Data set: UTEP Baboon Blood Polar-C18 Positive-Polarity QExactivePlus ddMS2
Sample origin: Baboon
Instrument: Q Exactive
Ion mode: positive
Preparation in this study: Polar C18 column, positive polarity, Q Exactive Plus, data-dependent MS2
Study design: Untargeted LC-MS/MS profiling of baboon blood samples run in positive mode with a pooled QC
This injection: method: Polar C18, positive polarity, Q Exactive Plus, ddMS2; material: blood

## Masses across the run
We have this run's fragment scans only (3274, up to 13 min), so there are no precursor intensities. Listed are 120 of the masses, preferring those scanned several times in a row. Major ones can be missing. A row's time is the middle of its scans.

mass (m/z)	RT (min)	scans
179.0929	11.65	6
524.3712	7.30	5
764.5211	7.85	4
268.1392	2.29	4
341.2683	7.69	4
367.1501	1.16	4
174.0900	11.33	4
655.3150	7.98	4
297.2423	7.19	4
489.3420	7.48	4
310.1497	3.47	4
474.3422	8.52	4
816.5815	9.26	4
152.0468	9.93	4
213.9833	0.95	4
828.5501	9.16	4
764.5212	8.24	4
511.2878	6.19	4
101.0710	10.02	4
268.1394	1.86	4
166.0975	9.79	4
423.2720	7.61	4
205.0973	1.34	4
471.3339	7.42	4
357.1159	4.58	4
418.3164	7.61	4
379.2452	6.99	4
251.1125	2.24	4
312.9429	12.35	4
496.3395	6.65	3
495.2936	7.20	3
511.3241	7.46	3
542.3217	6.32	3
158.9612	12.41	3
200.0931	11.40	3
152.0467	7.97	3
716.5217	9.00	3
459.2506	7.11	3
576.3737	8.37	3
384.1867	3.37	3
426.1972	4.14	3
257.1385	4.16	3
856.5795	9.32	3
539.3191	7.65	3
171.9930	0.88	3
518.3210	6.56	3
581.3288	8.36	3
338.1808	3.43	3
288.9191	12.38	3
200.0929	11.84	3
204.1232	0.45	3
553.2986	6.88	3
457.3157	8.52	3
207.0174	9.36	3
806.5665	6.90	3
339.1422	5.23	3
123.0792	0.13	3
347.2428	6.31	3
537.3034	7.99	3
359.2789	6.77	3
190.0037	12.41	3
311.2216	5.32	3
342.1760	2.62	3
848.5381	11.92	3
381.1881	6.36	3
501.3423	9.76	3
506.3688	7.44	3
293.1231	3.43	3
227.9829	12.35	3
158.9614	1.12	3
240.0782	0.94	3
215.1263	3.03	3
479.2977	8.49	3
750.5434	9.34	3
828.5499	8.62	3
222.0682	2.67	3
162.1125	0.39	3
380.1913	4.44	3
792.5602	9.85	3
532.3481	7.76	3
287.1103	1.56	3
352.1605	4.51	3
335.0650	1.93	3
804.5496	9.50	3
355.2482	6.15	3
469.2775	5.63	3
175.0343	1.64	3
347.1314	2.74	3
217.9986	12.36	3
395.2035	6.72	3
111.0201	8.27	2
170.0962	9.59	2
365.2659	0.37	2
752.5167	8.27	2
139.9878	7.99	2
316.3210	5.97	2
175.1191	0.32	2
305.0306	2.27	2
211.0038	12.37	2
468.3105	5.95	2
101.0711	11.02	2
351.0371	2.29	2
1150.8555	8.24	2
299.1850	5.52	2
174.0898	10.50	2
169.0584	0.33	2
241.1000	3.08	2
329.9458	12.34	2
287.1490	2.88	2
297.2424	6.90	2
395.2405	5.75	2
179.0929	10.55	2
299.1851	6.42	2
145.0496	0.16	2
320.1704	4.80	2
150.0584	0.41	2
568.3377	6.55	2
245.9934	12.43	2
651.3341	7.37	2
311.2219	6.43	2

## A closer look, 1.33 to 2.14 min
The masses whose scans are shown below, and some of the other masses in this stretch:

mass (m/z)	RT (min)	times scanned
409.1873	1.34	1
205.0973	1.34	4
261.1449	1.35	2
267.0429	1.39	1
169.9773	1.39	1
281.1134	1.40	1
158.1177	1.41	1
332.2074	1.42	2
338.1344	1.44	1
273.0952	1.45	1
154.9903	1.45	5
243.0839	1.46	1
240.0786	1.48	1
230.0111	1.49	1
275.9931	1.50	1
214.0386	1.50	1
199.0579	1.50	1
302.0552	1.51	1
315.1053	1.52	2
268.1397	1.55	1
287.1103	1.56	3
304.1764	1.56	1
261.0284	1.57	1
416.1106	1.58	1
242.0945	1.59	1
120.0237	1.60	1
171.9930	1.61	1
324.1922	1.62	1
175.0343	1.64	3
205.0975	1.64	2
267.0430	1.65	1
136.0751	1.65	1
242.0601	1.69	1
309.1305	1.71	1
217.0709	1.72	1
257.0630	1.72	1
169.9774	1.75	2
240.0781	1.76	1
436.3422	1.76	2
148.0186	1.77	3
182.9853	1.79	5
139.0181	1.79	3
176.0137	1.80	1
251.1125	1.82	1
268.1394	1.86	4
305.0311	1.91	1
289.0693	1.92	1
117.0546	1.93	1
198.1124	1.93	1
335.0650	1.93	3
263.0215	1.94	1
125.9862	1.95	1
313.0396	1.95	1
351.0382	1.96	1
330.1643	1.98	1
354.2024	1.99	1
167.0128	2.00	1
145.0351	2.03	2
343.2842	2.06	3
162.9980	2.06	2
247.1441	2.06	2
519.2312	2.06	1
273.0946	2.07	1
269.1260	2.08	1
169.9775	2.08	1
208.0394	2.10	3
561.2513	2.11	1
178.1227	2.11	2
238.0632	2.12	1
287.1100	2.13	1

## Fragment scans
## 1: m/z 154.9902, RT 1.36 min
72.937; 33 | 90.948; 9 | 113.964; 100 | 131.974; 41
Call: Reads as inorganic or metal-containing ion. Estimated probability 0.80.

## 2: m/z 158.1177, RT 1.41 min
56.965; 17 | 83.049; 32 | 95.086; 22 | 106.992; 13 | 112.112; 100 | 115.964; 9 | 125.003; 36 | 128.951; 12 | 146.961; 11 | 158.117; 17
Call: Ion C8H16NO2+, likely [M+H]+ of C8H15NO2; structure open. Estimated probability 0.87.
Fragment ions: 83.049 C5H7O+ loss of C3H9NO; 95.086 C7H11+ loss of CH5NO2; 112.112 C7H14N+ loss of CH2O2; 158.117 precursor
Chance of each structure for C8H15NO2 [M+H]+: 2-aminooct-5-enoic acid, CCC=CCCC(N)C(=O)O, p=0.49; other, p=0.51

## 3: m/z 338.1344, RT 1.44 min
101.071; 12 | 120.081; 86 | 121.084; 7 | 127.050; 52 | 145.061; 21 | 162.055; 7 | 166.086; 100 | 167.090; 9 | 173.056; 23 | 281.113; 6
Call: [M+H]+ of C15H19N3O6; a weak lead is Gly-Asp-Phe, NCC(=O)NC(CC(=O)O)C(=O)NC(Cc1ccccc1)C(=O)O or something close to it. Estimated probability 0.67.
Fragment ions: 101.071 C4H9N2O+; 120.081 C8H10N+; 127.050 C5H7N2O2+; 145.061 C5H9N2O3+; 162.055 C9H8NO2+; 166.086 C9H12NO2+; 173.056 C6H9N2O4+; 281.113 C13H17N2O5+ loss of C2H3NO

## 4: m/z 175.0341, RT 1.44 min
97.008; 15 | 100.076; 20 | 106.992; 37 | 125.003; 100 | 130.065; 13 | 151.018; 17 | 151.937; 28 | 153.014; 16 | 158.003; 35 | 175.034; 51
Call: No annotation.

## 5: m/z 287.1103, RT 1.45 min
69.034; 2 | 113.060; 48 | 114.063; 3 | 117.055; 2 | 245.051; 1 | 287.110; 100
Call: Candidate ion formulas, none certain: C17H19O2S+ 0.48; C11H20NaO7+ 0.28. By mass alone: 113.060 C6H9O2+.

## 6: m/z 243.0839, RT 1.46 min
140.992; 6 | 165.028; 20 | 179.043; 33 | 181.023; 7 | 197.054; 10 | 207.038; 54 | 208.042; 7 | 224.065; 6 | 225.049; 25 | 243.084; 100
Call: No confident match or formula.

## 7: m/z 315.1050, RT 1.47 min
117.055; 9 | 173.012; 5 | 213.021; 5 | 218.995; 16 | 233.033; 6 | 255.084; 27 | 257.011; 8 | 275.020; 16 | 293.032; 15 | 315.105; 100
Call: Probably not a sample metabolite as such: calcium adduct ion, CaC12H23N2O3S+. Estimated probability 0.57.

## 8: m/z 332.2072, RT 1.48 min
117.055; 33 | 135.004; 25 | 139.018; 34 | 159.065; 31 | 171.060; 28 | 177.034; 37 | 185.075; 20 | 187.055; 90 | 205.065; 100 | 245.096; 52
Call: By mass alone: 159.065 C7H11O4+, 117.055 C5H9O3+.

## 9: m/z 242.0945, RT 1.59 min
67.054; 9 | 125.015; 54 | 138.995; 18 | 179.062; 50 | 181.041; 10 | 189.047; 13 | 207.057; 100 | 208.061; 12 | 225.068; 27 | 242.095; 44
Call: Ion C12H17ClNO2+, likely [M+NH4]+ of C12H13ClO2; structure open. Estimated probability 0.96.
Fragment ions: 67.054 C5H7+; 125.015 C7H6Cl+; 138.995 C7H4ClO+; 179.062 C11H12Cl+ loss of CH5NO2; 181.041 C10H10ClO+ loss of C2H7NO; 189.047 C12H10Cl+ loss of 2 H2O + NH3; 207.057 C12H12ClO+ loss of H2O + NH3; 225.068 C12H14ClO2+ loss of NH3; 242.095 precursor
Chance of each structure for C12H13ClO2 [M+NH4]+: 2-(2-chlorophenyl)-2-hydroxycyclohexan-1-one, O=C1CCCCC1(O)c1ccccc1Cl, p=0.17; other, p=0.83

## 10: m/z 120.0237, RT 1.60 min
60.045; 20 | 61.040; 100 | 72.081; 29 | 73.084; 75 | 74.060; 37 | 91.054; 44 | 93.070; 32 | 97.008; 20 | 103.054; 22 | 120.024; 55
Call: By mass alone: 60.045 C2H6NO+.

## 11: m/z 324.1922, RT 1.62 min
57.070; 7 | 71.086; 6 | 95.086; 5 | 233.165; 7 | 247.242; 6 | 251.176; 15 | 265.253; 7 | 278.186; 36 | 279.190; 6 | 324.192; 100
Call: Ion C16H26N3O4+, likely [M+H]+ of C16H25N3O4; structure open. Estimated probability 0.74.
Fragment ions: 57.070 C4H9+; 71.086 C5H11+; 95.086 C7H11+; 233.165 C14H21N2O+ loss of C2H5NO3; 251.176 C14H23N2O2+ loss of C2H3NO2; 278.186 C15H24N3O2+ loss of CH2O2; 324.192 precursor

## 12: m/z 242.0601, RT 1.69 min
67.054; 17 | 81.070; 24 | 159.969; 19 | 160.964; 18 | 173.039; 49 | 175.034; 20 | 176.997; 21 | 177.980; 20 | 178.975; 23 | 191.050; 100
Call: By mass alone: 81.070 C6H9+, 67.054 C5H7+.

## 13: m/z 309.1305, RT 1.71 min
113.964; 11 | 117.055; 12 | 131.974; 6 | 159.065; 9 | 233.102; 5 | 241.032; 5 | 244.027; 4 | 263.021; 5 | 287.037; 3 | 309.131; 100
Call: Ion formula probably C14H22NaO6+. Another ion of the same compound would help confirm this.

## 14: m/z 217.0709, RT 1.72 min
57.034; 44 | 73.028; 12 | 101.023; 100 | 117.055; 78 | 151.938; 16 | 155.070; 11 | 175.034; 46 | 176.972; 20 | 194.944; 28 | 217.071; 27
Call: Ion formula probably C9H13O6+. The call may need more than this one scan. Estimated probability 0.65.
Fragment ions: 57.034 C3H5O+; 73.028 C3H5O2+; 101.023 C4H5O3+; 117.055 C5H9O3+; 155.070 C8H11O3+ loss of CH2O3; 217.071 precursor

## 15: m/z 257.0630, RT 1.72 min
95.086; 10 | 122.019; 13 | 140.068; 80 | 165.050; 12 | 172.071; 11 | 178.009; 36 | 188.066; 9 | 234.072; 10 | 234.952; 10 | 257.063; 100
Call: Unassigned.

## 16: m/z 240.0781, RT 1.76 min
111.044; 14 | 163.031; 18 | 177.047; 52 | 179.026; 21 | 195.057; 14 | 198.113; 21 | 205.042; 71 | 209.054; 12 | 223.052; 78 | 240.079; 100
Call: Ion formula probably C12H15ClNO2+. Estimated probability 0.73.
Fragment ions: 111.044 C6H7O2+; 163.031 C10H8Cl+ loss of C2H7NO2; 177.047 C11H10Cl+ loss of CH5NO2; 179.026 C10H8ClO+ loss of C2H7NO; 195.057 C11H12ClO+ loss of CH3NO; 205.042 C12H10ClO+ loss of H2O + NH3; 223.052 C12H12ClO2+ loss of NH3; 240.079 precursor
Chance of each structure: Hydroxynorketamine, NC1(c2ccccc2Cl)CCCC(O)C1=O as [M+H]+, p=0.22; 3-[(4-chlorophenyl)methylidene]pentane-2,4-dione, CC(=O)C(=Cc1ccc(Cl)cc1)C(C)=O as [M+NH4]+, p=0.06; other, p=0.72

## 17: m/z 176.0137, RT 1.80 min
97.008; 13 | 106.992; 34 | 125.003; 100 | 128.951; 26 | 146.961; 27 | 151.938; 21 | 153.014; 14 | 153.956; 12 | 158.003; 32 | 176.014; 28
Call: Losses from the precursor: H2O to 158.003.

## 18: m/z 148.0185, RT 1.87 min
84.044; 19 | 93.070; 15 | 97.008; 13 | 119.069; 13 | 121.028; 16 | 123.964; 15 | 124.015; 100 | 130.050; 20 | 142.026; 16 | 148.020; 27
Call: No annotation.

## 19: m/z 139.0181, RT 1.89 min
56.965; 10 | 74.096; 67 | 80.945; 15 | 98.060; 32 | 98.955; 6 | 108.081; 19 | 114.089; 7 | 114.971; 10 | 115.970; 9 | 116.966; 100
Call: Unknown.

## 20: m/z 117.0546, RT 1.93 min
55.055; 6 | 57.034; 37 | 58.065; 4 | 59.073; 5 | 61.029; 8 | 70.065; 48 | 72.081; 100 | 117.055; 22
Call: Losses from the precursor: C2H4O2 to 57.034. By mass alone: 61.029 C2H5O2+, 57.034 C3H5O+, 55.055 C4H7+.

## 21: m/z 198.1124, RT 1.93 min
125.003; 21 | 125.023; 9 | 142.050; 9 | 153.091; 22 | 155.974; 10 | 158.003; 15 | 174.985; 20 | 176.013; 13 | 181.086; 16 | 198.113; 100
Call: Ion formula probably C10H16NO3+. Estimated probability 0.76.
Fragment ions: 125.023 C6H5O3+ loss of C4H11N; 142.050 C6H8NO3+ loss of C4H8; 153.091 C9H13O2+ loss of CH3NO; 181.086 C10H13O3+ loss of NH3; 198.113 precursor

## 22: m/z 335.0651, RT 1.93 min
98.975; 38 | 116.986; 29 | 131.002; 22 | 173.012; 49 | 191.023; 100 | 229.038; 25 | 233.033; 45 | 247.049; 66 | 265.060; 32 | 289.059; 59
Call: Reads as metal adduct ion. Estimated probability 0.75.

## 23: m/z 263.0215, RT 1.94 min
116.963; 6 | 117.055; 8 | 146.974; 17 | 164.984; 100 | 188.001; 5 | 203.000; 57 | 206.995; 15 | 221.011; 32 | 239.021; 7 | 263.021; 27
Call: Probably not a sample metabolite as such: iron adduct ion, FeC8H15O6+. Estimated probability 0.85.

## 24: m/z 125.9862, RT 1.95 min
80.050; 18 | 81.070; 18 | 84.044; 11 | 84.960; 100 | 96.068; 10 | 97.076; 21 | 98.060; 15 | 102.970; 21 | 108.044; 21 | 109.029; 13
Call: No annotation.

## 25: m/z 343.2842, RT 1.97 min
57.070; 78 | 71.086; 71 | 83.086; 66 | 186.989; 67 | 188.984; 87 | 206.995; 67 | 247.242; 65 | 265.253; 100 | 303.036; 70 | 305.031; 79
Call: Ion formula probably C20H39O4+. Estimated probability 0.53.
Fragment ions: 57.070 C4H9+; 71.086 C5H11+; 83.086 C6H11+; 247.242 C18H31+; 265.253 C18H33O+ loss of C2H6O3

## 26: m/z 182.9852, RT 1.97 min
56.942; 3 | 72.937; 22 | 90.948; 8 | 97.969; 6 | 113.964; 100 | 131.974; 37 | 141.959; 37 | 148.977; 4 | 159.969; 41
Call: Reads as inorganic or metal-containing ion. Estimated probability 0.80.

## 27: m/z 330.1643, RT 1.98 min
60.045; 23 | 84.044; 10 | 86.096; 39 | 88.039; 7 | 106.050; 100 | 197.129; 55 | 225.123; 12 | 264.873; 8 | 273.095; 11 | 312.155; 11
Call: The ion is C14H24N3O6+. Estimated probability 1.00. Likely class: Carboxylic acids and derivatives.
Fragment ions: 60.045 C2H6NO+; 84.044 C4H6NO+; 86.096 C5H12N+; 88.039 C3H6NO2+; 106.050 C3H8NO3+; 197.129 C10H17N2O2+; 225.123 C11H17N2O3+; 273.095 C10H15N3O6+•; 312.155 C14H22N3O5+ loss of H2O
Chance of each structure: Glu-Leu-Ser, CC(C)CC(NC(=O)C(N)CCC(=O)O)C(=O)NC(CO)C(=O)O as [M+H-H2O]+, p=0.12; CC(C)CC(NC(=O)C1CCC(=O)N1)C(=O)NC(CO)C(=O)O as [M+H]+ (in silico), p=0.07; Glu-Ile-Ser, CCC(C)C(NC(=O)C(N)CCC(=O)O)C(=O)NC(CO)C(=O)O as [M+H-H2O]+, p=0.04; other, p=0.77

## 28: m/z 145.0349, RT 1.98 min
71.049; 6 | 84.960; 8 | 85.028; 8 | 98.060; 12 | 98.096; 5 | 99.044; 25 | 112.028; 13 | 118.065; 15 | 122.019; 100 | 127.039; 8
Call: By mass alone: 85.028 C4H5O2+.

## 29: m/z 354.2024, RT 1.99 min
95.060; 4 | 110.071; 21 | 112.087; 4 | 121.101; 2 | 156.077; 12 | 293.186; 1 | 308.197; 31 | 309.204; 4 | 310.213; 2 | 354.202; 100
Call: Ion C17H28N3O5+, likely [M+H]+ of C17H27N3O5; structure open. Estimated probability 0.89.
Fragment ions: 95.060 C5H7N2+; 110.071 C5H8N3+; 112.087 C5H10N3+; 121.101 C9H13+; 156.077 C6H10N3O2+; 293.186 C16H25N2O3+ loss of CH3NO2; 308.197 C16H26N3O3+ loss of CH2O2; 309.204 C16H27N3O3+•; 310.213 C16H28N3O3+ loss of CO2; 354.202 precursor
Chance of each structure for C17H27N3O5 [M+H]+: O=C(O)CCCCCCCCCC(=O)NC(Cc1cnc[nH]1)C(=O)O (in silico), p=0.19; other, p=0.81

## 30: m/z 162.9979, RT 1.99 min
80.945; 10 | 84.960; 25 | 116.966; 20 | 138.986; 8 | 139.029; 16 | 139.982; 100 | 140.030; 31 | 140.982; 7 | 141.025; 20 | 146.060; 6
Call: Reads as inorganic or metal-containing ion. A better scan would help confirm this. Estimated probability 0.78.

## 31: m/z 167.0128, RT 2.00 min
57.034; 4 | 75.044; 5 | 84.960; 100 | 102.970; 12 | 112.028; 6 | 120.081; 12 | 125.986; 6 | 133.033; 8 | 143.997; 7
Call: Probably not a sample metabolite as such: calcium adduct ion, CaC5H7N2O2+. Estimated probability 0.86.

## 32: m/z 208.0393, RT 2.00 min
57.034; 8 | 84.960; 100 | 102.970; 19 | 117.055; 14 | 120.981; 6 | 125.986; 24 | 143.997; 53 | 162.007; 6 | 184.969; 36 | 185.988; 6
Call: Probably not a sample metabolite as such: calcium adduct ion, CaC7H10N3O2+. Estimated probability 0.66.

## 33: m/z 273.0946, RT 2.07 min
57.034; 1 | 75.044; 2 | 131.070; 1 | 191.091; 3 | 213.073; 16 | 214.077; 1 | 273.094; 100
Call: Ion C10H18NaO7+, likely [M+Na]+ of C10H18O7; structure open. Estimated probability 0.99.
Fragment ions: 57.034 C3H5O+; 75.044 C3H7O2+; 131.070 C6H11O3+; 191.091 C8H15O5+ loss of C2H3NaO2; 213.073 C8H14NaO5+ loss of C2H4O2; 273.094 precursor
Chance of each structure for C10H18O7 [M+Na]+: [2-acetyloxy-3-(2,3-dihydroxypropoxy)propyl] acetate, CC(=O)OCC(COCC(O)CO)OC(C)=O, p=0.27; [3-(3-acetyloxy-2-hydroxypropoxy)-2-hydroxypropyl] acetate, CC(=O)OCC(O)COCC(O)COC(C)=O, p=0.13; CC(=O)OCC(COC(CO)CO)OC(C)=O (in silico), p=0.06; CC(=O)OCC(CO)OC(CO)COC(C)=O, p=0.05; [3-(2-acetyloxy-3-hydroxypropoxy)-2-hydroxypropyl] acetate, CC(=O)OCC(O)COCC(CO)OC(C)=O, p=0.03; other, p=0.46

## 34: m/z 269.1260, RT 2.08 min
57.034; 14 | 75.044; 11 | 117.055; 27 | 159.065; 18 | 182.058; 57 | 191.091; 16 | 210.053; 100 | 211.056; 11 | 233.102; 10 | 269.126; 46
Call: The ion is C14H18N2NaO2+. Another ion of the same compound would help confirm this. Estimated probability 0.97.
Fragment ions: 57.034 C3H5O+; 75.044 C3H7O2+; 159.065 C8H10NNaO+•; 182.058 C10H9NNaO+ loss of C4H9NO; 210.053 C11H9NNaO2+ loss of C3H9N; 269.126 precursor

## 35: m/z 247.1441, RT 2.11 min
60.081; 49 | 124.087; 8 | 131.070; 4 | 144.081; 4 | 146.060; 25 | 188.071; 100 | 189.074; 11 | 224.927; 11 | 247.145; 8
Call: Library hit: Hypaphorine; C14H18N2O2; [M+H]+; C[N+](C)(C)C(Cc1c[nH]c2ccccc12)C(=O)[O-]. No standard was run, so an isomer is possible. (Carboxylic acids and derivatives).
Fragment ions: 60.081 C3H10N+ protonated trimethylamine; 144.081 C10H10N+; 146.060 C9H8NO+; 188.071 C11H10NO2+ loss of C3H9N; 247.145 precursor

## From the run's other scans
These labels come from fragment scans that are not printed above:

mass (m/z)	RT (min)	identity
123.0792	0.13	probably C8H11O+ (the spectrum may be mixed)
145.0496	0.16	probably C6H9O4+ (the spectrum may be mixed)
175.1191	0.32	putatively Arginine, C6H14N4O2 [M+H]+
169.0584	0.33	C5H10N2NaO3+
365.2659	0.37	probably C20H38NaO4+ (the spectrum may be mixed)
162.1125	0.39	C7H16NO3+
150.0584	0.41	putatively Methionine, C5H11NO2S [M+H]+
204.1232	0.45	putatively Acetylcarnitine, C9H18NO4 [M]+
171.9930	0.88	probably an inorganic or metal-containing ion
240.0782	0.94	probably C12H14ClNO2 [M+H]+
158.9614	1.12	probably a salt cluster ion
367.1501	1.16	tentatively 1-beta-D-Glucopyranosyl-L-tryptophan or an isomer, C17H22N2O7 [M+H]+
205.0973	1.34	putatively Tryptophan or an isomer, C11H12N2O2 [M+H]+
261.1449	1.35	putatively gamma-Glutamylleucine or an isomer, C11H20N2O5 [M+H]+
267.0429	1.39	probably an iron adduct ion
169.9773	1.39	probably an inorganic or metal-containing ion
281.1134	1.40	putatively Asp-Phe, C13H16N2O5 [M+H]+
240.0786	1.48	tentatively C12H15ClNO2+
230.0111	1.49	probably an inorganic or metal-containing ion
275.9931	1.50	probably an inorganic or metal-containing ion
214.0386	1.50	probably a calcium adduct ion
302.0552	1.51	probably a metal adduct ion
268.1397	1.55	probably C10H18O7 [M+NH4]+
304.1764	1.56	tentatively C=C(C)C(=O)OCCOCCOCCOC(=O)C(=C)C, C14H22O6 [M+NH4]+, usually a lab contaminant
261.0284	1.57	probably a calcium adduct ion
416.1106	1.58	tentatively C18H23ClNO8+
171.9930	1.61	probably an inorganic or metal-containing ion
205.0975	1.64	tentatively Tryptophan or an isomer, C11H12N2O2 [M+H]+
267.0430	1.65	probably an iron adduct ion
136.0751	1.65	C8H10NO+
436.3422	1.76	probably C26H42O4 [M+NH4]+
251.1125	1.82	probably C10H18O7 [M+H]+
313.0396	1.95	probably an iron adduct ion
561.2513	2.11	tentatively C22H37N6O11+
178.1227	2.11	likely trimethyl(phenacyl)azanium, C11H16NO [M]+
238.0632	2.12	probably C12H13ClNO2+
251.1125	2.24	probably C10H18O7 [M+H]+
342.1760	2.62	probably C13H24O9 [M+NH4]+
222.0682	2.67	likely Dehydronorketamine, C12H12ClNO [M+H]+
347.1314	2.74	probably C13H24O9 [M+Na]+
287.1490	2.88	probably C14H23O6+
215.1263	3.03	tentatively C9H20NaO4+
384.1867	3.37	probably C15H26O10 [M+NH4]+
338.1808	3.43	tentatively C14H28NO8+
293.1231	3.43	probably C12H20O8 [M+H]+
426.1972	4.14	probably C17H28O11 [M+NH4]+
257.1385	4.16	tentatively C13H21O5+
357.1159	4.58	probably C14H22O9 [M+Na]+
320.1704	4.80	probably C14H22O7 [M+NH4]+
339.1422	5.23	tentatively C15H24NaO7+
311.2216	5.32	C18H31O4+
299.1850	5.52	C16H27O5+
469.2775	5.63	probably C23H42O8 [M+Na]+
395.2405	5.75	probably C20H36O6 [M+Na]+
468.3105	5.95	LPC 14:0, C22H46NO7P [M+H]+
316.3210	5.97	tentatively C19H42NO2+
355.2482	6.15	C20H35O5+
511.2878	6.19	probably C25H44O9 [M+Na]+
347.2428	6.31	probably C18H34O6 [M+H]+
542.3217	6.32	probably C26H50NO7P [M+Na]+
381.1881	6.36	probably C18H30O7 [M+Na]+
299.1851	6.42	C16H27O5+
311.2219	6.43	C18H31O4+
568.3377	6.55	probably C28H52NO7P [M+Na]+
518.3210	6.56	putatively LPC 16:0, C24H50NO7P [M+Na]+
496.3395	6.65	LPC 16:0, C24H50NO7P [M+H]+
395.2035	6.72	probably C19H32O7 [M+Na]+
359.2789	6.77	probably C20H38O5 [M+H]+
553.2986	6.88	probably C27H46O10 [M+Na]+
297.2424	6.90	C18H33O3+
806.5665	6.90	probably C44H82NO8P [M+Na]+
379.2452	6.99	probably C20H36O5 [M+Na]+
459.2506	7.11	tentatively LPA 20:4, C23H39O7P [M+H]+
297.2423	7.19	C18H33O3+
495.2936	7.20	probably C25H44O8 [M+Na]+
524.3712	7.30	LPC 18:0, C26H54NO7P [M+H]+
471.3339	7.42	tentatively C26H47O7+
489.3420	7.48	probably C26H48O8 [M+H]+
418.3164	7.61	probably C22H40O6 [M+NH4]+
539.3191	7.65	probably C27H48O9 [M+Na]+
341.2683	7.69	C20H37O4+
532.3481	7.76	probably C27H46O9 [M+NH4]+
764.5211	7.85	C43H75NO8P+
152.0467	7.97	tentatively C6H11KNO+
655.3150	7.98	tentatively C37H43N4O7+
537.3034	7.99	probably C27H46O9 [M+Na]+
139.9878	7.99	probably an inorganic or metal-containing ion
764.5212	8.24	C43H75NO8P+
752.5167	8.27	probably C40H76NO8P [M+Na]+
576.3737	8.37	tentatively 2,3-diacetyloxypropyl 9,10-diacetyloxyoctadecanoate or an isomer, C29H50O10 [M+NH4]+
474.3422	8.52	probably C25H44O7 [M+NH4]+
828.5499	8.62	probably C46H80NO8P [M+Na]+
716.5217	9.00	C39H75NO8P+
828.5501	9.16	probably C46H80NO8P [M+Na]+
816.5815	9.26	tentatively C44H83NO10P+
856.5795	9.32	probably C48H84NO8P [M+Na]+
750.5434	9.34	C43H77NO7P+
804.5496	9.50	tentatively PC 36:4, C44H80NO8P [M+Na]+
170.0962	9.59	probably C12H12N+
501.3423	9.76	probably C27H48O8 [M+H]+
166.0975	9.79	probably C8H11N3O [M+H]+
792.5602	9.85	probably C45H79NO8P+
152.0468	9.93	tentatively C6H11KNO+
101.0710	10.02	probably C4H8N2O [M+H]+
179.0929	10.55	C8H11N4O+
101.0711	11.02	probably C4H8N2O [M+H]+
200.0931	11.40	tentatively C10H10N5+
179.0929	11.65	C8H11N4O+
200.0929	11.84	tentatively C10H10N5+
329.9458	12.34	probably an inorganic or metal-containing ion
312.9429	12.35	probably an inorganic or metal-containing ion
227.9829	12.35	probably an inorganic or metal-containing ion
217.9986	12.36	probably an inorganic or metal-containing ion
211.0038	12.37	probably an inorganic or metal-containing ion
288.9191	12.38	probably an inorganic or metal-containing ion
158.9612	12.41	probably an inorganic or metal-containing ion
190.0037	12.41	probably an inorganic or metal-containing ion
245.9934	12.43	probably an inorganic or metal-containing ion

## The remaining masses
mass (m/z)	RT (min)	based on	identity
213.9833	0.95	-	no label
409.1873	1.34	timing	probably [2M+H]+ of the molecule that gives 205.0973 (putatively Tryptophan or an isomer)
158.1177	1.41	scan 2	probably C8H15NO2 [M+H]+
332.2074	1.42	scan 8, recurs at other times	no label (perhaps background, or a peak's tail)
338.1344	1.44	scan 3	tentatively Gly-Asp-Phe or an isomer, C15H19N3O6 [M+H]+
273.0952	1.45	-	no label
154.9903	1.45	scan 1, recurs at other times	probably an inorganic or metal-containing ion (perhaps background, or a peak's tail)
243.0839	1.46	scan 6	no label
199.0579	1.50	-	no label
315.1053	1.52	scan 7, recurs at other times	probably a calcium adduct ion (perhaps background, or a peak's tail)
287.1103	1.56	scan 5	no label
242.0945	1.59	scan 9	probably C12H13ClO2 [M+NH4]+
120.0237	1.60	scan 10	no label
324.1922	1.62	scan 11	probably C16H25N3O4 [M+H]+
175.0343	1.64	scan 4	no label
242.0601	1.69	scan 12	no label
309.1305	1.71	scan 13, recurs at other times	tentatively C14H22NaO6+ (perhaps background, or a peak's tail)
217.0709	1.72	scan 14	tentatively C9H13O6+
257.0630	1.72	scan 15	no label
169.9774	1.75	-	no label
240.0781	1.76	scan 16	tentatively C12H15ClNO2+
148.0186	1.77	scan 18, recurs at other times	no label (perhaps background, or a peak's tail)
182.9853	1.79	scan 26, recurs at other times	probably an inorganic or metal-containing ion (perhaps background, or a peak's tail)
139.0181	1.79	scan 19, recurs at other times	no label (perhaps background, or a peak's tail)
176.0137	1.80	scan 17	no label
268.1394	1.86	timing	probably [M+NH4]+ of the molecule that gives 251.1125 (C10H18O7)
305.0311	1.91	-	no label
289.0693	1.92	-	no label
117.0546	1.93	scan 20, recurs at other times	no label (perhaps background, or a peak's tail)
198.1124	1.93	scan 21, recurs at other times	tentatively C10H16NO3+ (perhaps background, or a peak's tail)
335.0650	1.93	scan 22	probably a metal adduct ion
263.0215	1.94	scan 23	probably an iron adduct ion
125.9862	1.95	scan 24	no label
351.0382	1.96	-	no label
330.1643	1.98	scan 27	C14H24N3O6+
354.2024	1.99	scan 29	probably C17H27N3O5 [M+H]+
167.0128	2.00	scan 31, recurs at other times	probably a calcium adduct ion (perhaps background, or a peak's tail)
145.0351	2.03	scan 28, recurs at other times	no label (perhaps background, or a peak's tail)
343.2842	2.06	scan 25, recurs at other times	tentatively C20H39O4+ (perhaps background, or a peak's tail)
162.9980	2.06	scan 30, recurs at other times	probably an inorganic or metal-containing ion (perhaps background, or a peak's tail)
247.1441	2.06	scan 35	putatively Hypaphorine, C14H18N2O2 [M+H]+
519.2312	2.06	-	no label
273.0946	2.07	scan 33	probably C10H18O7 [M+Na]+
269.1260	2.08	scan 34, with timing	probably [M+Na]+ of the molecule that gives 247.1441 (putatively Hypaphorine)
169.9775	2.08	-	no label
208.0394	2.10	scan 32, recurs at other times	probably a calcium adduct ion (perhaps background, or a peak's tail)
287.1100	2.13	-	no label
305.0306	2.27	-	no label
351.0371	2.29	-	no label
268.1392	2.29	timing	probably [M+NH4]+ of the molecule that gives 251.1125 (C10H18O7)
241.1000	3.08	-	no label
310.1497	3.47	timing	probably [M+NH4]+ of the molecule that gives 293.1231 (C12H20O8)
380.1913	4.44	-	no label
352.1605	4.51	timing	probably [M+NH4]+ of the molecule that gives 357.1159 (C14H22O9)
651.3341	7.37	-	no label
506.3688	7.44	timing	probably [M+NH4]+ of the molecule that gives 489.3420 (C26H48O8)
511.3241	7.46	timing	probably [M+Na]+ of the molecule that gives 489.3420 (C26H48O8)
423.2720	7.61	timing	probably [M+Na]+ of the molecule that gives 418.3164 (C22H40O6)
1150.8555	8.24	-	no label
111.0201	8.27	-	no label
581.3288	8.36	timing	probably [M+Na]+ of the molecule that gives 576.3737 (C29H50O10)
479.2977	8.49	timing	probably [M+Na]+ of the molecule that gives 474.3422 (C25H44O7)
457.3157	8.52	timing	probably [M+H]+ of the molecule that gives 474.3422 (C25H44O7)
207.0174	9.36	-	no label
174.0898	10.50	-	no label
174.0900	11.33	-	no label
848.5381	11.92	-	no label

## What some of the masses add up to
- At 1.34 min, 2 masses probably come from one molecule, putatively Tryptophan or an isomer (C11H12N2O2): 205.0973 [M+H]+ and 409.1873 [2M+H]+.
- At 1.82 min, 2 masses probably come from one molecule, C10H18O7: 251.1125 [M+H]+ and 268.1394 [M+NH4]+.
- At 2.06 min, 2 masses probably come from one molecule, putatively Hypaphorine (C14H18N2O2): 247.1441 [M+H]+ and 269.1260 [M+Na]+.
- At 2.24 min, 2 masses probably come from one molecule, C10H18O7: 251.1125 [M+H]+ and 268.1392 [M+NH4]+.
- At 3.43 min, 2 masses probably come from one molecule, C12H20O8: 293.1231 [M+H]+ and 310.1497 [M+NH4]+.
- At 4.58 min, 2 masses probably come from one molecule, C14H22O9: 357.1159 [M+Na]+ and 352.1605 [M+NH4]+.
- At 7.48 min, 3 masses probably come from one molecule, C26H48O8: 489.3420 [M+H]+, 511.3241 [M+Na]+ and 506.3688 [M+NH4]+.
- At 7.61 min, 2 masses probably come from one molecule, C22H40O6: 418.3164 [M+NH4]+ and 423.2720 [M+Na]+.
- At 8.37 min, 2 masses probably come from one molecule, tentatively 2,3-diacetyloxypropyl 9,10-diacetyloxyoctadecanoate or an isomer (C29H50O10): 576.3737 [M+NH4]+ and 581.3288 [M+Na]+.
- At 8.52 min, 3 masses probably come from one molecule, C25H44O7: 474.3422 [M+NH4]+, 457.3157 [M+H]+ and 479.2977 [M+Na]+.